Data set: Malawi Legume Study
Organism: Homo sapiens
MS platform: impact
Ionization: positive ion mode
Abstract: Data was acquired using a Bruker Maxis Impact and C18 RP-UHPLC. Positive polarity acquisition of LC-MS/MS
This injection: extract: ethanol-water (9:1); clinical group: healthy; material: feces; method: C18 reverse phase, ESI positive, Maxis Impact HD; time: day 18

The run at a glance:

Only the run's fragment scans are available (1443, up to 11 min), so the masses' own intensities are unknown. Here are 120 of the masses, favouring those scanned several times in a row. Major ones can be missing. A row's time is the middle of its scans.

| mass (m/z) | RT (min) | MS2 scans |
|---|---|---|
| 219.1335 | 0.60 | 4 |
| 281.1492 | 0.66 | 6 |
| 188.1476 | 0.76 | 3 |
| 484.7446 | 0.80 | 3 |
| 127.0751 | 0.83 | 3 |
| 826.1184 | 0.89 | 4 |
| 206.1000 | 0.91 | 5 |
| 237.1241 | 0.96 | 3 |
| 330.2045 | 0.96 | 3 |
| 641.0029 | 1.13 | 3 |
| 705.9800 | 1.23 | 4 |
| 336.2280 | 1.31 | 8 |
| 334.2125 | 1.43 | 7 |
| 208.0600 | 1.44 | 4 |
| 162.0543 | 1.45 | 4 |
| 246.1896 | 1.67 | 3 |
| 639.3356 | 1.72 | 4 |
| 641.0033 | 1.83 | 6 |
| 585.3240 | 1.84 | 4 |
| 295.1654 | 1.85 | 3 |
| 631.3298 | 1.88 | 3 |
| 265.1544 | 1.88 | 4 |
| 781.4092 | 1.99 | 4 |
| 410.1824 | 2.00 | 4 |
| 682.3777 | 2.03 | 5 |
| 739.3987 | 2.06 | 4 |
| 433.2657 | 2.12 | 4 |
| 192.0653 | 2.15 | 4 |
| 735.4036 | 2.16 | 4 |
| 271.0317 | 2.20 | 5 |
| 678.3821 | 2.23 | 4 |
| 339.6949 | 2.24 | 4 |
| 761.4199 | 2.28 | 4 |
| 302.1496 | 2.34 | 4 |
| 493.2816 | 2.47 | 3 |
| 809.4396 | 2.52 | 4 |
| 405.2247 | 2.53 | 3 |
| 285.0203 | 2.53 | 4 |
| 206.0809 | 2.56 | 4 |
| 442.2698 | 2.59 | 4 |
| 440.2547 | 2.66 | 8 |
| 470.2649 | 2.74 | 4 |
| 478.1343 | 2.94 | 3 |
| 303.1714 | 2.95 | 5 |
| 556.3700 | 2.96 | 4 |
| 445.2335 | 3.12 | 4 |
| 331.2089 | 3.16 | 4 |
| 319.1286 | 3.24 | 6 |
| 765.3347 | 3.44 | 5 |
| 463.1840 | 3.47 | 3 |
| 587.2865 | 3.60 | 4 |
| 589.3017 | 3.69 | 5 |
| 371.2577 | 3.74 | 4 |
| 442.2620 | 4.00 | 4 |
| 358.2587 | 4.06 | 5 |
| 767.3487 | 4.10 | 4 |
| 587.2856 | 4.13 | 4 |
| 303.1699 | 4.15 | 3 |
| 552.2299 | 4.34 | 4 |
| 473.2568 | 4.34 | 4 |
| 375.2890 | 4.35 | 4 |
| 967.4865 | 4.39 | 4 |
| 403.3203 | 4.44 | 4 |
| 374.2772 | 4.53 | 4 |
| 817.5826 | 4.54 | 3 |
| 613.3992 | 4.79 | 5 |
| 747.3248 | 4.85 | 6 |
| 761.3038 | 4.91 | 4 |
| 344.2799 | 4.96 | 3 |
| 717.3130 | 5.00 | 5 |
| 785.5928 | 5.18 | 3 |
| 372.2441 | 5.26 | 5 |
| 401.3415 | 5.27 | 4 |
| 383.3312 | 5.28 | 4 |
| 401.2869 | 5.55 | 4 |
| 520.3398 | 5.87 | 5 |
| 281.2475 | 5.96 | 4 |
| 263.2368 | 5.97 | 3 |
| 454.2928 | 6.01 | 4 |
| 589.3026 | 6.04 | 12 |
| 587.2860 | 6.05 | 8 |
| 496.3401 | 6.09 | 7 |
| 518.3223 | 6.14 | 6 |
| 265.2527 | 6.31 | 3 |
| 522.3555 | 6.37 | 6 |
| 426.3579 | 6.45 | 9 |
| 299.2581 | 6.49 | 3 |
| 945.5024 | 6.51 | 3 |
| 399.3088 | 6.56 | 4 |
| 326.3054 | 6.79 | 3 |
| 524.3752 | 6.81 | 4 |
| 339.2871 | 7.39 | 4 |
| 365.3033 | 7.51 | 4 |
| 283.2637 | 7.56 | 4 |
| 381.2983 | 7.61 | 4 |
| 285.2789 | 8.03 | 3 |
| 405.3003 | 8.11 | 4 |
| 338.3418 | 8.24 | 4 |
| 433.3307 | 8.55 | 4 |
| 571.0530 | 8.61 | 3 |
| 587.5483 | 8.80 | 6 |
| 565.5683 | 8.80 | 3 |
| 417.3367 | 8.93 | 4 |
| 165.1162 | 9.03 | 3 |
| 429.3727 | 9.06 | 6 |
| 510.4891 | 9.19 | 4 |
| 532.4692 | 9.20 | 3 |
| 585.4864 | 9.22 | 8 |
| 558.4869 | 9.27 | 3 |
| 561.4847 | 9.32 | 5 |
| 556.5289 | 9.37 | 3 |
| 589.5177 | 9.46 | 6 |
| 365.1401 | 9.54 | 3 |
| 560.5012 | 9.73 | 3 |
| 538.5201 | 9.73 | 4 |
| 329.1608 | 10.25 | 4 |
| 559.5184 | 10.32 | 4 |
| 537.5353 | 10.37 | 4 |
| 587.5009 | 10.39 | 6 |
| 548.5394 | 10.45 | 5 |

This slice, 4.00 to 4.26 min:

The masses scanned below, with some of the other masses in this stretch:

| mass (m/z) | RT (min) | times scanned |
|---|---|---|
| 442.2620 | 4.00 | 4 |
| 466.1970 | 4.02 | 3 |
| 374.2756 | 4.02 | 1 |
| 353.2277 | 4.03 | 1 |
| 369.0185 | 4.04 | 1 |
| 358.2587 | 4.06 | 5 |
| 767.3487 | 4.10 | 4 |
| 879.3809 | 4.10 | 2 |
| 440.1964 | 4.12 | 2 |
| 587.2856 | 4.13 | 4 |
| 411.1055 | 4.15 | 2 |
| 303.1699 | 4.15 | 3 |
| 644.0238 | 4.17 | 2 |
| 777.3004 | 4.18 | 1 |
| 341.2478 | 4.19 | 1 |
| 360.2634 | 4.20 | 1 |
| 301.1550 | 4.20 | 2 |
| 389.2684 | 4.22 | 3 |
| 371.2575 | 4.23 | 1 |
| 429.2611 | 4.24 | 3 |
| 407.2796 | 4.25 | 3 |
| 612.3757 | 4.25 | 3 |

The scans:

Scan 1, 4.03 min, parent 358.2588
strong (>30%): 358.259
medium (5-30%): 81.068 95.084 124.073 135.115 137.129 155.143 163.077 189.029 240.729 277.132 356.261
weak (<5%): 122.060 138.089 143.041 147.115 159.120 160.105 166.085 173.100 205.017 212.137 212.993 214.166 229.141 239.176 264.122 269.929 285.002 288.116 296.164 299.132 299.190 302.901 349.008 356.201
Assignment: Best ion formula, uncertain: C19H36NO5+. This scan alone may not settle the call.

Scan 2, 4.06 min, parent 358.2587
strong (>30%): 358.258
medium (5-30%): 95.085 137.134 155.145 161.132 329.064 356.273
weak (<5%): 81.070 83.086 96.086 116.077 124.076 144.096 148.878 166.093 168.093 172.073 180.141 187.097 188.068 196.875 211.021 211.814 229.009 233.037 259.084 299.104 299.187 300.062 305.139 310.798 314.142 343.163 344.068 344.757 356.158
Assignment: Best ion formula, uncertain: C19H36NO5+. This scan alone may not settle the call.

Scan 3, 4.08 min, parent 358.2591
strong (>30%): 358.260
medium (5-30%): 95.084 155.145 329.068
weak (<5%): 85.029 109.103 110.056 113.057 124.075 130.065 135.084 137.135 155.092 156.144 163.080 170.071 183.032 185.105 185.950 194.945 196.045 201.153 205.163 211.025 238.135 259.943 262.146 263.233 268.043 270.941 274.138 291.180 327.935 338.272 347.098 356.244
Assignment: Best ion formula, uncertain: C19H36NO5+. This scan alone may not settle the call.

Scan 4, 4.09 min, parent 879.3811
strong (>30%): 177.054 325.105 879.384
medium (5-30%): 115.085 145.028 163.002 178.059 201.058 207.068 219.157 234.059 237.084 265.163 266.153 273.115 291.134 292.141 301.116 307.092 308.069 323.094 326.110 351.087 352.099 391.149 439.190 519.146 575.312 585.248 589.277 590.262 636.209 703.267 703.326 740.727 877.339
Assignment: C48H55N4O12+; most likely C48H54N4O12 as [M+H]+. No structure assigned. This scan alone may not settle the call. (p = 0.78).
Peak assignments: 145.028: C9H5O2+; 177.054: C10H9O3+; 234.059: C8H12NO7+; 266.153: C18H20NO+; 291.134: C15H19N2O4+; 307.092: C14H15N2O6+; 323.094: C22H13NO2+•; 325.105: C17H15N3O4+•; 326.110: C14H18N2O7+•; 351.087: C21H11N4O2+; 589.277: C35H41O8+; 590.262: C36H36N3O5+; 703.267: C46H39O7+; 879.384: precursor

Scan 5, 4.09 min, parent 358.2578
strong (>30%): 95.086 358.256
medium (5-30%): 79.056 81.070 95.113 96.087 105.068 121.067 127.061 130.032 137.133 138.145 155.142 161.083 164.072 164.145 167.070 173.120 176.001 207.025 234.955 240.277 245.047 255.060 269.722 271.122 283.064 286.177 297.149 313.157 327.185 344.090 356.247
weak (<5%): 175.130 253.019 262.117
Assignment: Best ion formula, uncertain: C19H36NO5+. This scan alone may not settle the call.

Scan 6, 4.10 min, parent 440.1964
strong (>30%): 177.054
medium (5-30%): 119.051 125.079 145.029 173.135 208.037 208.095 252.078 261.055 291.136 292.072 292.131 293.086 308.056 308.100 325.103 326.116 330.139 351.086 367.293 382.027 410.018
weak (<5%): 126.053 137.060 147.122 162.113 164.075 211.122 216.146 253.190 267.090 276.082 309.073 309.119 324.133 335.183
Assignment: Best ion formula, uncertain: C27H26N3O3+. (p = 0.55).
Peak assignments: 137.060: C8H9O2+; 162.113: C7H16NO3+; 177.054: C10H9O3+; 211.122: C14H15N2+; 261.055: C17H9O3+; 267.090: C19H11N2+; 291.136: C18H17N3O+•; 292.072: C16H10N3O3+; 324.133: C18H18N3O3+; 326.116: C22H16NO2+

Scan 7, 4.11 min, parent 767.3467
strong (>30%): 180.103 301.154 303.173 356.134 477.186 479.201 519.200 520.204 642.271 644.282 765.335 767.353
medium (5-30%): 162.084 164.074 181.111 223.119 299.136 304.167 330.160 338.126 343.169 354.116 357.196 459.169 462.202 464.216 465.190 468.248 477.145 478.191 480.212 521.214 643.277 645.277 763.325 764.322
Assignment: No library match. No confident formula.

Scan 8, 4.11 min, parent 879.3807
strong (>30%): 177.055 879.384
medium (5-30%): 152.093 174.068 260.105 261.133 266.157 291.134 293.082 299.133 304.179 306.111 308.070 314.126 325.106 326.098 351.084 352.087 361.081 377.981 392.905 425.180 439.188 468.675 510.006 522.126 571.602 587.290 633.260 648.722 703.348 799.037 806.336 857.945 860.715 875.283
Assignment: C48H55N4O12+; most likely C48H54N4O12 as [M+H]+. No structure assigned. This scan alone may not settle the call. (p = 0.80).
Peak assignments: 174.068: C11H10O2+•; 177.055: C10H9O3+; 260.105: C18H14NO+; 261.133: C12H21O6+; 291.134: C15H19N2O4+; 306.111: C19H16NO3+; 314.126: C17H18N2O4+•; 325.106: C19H17O5+; 326.098: C13H16N3O7+; 351.084: C18H13N3O5+•; 361.081: C20H13N2O5+; 522.126: C26H22N2O10+•; 633.260: C38H37N2O7+; 703.348: C42H47N4O6+; 806.336: C46H50N2O11+•; 879.384: precursor

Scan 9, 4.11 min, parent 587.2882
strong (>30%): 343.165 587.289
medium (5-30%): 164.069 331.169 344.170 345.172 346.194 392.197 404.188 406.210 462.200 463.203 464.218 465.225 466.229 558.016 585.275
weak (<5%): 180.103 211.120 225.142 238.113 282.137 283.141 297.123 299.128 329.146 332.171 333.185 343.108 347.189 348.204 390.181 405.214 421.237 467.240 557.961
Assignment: C33H39N4O6+; most likely C33H38N4O6 as [M+H]+. No structure assigned. (p = 0.90).
Candidates for C33H38N4O6 [M+H]+, with the chance of each: C=CC1=C(C)C(Cc2[nH]c(C=c3[nH]c(=CC4=NC(=O)C(C)C4=CC)c(C)c3CCC(=O)O)c(CCC(=O)O)c2C)NC1=O 45%; not listed 55%
Peak assignments: 299.128: C19H15N4+; 331.169: C23H23O2+; 333.185: C23H25O2+; 343.165: C19H23N2O4+; 392.197: C23H26N3O3+; 406.210: C24H28N3O3+; 462.200: C26H28N3O5+; 464.218: C26H30N3O5+; 587.289: precursor

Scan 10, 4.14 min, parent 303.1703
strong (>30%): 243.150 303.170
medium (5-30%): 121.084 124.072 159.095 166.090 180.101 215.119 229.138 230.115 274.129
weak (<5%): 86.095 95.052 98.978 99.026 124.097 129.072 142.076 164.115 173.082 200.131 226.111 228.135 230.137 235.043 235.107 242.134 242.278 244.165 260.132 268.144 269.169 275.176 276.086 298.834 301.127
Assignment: Best ion formula, uncertain: C17H23N2O3+.

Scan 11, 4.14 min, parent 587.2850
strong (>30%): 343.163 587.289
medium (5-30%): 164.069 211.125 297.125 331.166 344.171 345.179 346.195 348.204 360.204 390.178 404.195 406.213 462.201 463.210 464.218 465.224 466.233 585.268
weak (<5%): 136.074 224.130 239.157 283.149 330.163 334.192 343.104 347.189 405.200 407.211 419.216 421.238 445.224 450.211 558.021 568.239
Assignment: C33H39N4O6+; most likely C33H38N4O6 as [M+H]+. No structure assigned.

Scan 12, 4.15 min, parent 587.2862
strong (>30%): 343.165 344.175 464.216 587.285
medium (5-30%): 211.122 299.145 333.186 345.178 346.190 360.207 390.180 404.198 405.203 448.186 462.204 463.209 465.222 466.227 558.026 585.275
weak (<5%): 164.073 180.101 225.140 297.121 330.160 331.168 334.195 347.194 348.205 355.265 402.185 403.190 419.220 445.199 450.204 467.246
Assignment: C33H39N4O6+; most likely C33H38N4O6 as [M+H]+. No structure assigned. (p = 0.90).
Candidates for C33H38N4O6 [M+H]+, with the chance of each: C=CC1=C(C)C(Cc2[nH]c(C=c3[nH]c(=CC4=NC(=O)C(C)C4=CC)c(C)c3CCC(=O)O)c(CCC(=O)O)c2C)NC1=O 45%; not listed 55%
Peak assignments: 211.122: C14H15N2+; 343.165: C19H23N2O4+; 344.175: C22H22N3O+; 346.190: C22H24N3O+; 360.207: C23H26N3O+; 390.180: C23H24N3O3+; 419.220: C27H31O4+; 448.186: C25H26N3O5+; 462.204: C31H28NO3+; 464.216: C26H30N3O5+; 587.285: precursor

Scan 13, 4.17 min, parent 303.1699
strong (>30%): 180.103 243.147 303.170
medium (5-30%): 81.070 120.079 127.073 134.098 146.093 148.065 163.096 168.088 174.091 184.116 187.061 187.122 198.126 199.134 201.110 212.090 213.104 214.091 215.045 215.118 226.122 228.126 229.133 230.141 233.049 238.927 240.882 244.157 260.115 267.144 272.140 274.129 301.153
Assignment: The ion is C17H23N2O3+. This scan alone may not settle the call.

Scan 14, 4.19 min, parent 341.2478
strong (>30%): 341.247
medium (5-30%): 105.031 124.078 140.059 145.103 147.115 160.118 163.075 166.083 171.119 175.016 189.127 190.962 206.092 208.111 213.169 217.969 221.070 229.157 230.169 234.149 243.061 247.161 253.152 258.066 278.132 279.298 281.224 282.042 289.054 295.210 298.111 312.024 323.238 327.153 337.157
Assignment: Best ion formula, uncertain: C23H33O2+. This scan alone may not settle the call. Much of the strong signal is not assigned to this ion.

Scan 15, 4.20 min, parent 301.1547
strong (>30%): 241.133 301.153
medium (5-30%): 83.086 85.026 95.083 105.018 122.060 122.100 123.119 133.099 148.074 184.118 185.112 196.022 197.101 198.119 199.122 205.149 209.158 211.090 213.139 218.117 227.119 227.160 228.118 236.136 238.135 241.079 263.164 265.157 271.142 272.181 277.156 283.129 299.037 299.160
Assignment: C17H21N2O3+; most likely C17H20N2O3 as [M+H]+. No structure assigned.

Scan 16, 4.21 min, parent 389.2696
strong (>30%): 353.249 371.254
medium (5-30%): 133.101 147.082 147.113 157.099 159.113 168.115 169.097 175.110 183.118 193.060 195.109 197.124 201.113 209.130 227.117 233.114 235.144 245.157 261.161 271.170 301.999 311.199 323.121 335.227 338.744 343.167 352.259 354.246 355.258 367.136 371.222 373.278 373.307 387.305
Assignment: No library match. No confident formula. Small ions: 169.097 C8H13N2O2+, 159.113 C7H15N2O2+, 133.101 C10H13+.

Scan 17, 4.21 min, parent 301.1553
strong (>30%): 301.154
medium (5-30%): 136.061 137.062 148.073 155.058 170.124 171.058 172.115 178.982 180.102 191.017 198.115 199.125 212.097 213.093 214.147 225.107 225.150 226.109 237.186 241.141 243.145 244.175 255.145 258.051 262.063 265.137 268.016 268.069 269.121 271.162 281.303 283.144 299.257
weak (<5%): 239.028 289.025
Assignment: Best ion formula, uncertain: C17H21N2O3+. This scan alone may not settle the call.

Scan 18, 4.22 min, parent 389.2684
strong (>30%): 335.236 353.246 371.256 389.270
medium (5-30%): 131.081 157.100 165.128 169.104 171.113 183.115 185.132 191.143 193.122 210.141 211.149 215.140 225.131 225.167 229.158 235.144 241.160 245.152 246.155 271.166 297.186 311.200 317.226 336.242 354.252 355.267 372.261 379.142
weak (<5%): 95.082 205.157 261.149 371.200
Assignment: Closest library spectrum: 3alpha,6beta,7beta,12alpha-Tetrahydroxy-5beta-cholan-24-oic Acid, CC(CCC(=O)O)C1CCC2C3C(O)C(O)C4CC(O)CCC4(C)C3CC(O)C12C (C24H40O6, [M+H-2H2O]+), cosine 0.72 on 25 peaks; too weak to name it. Tentative formulas, best first: C24H37O4+ 0.95. Assuming C24H37O4+: assigned ions: 371.256 C24H35O3+, 353.246 C24H33O2+, 335.236 C24H31O+, 317.226 C24H29+, 311.200 C21H27O2+, 229.158 C16H21O+, 193.122 C12H17O2+, 191.143 C13H19O+, 185.132 C14H17+, 183.115 C14H15+, 165.128 C11H17O+. Precursor loses H2O to 371.256, 2 H2O to 353.246, 3 H2O to 335.236.

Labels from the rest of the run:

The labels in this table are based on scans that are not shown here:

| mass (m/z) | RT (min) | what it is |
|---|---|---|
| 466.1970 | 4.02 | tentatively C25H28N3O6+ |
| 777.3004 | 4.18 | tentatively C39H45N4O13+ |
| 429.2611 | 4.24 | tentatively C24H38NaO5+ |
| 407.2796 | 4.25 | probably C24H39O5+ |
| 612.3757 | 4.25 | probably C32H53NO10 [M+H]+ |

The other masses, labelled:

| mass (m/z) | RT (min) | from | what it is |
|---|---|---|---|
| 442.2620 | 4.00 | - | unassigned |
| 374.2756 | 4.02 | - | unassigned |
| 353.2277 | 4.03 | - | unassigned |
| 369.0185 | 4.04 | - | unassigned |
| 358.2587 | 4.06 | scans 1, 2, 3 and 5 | tentatively C19H36NO5+ |
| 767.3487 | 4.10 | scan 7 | unassigned |
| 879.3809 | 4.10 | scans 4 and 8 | probably C48H54N4O12 [M+H]+ |
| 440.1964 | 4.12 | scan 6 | tentatively C27H26N3O3+ |
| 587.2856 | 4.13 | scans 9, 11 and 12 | probably C33H38N4O6 [M+H]+ |
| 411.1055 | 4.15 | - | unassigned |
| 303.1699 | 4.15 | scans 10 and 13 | tentatively C17H23N2O3+ |
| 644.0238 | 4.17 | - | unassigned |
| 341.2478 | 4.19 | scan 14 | tentatively C23H33O2+ (the spectrum may be mixed) |
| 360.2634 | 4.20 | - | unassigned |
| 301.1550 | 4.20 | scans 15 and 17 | probably C17H20N2O3 [M+H]+ |
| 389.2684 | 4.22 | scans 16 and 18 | unassigned |
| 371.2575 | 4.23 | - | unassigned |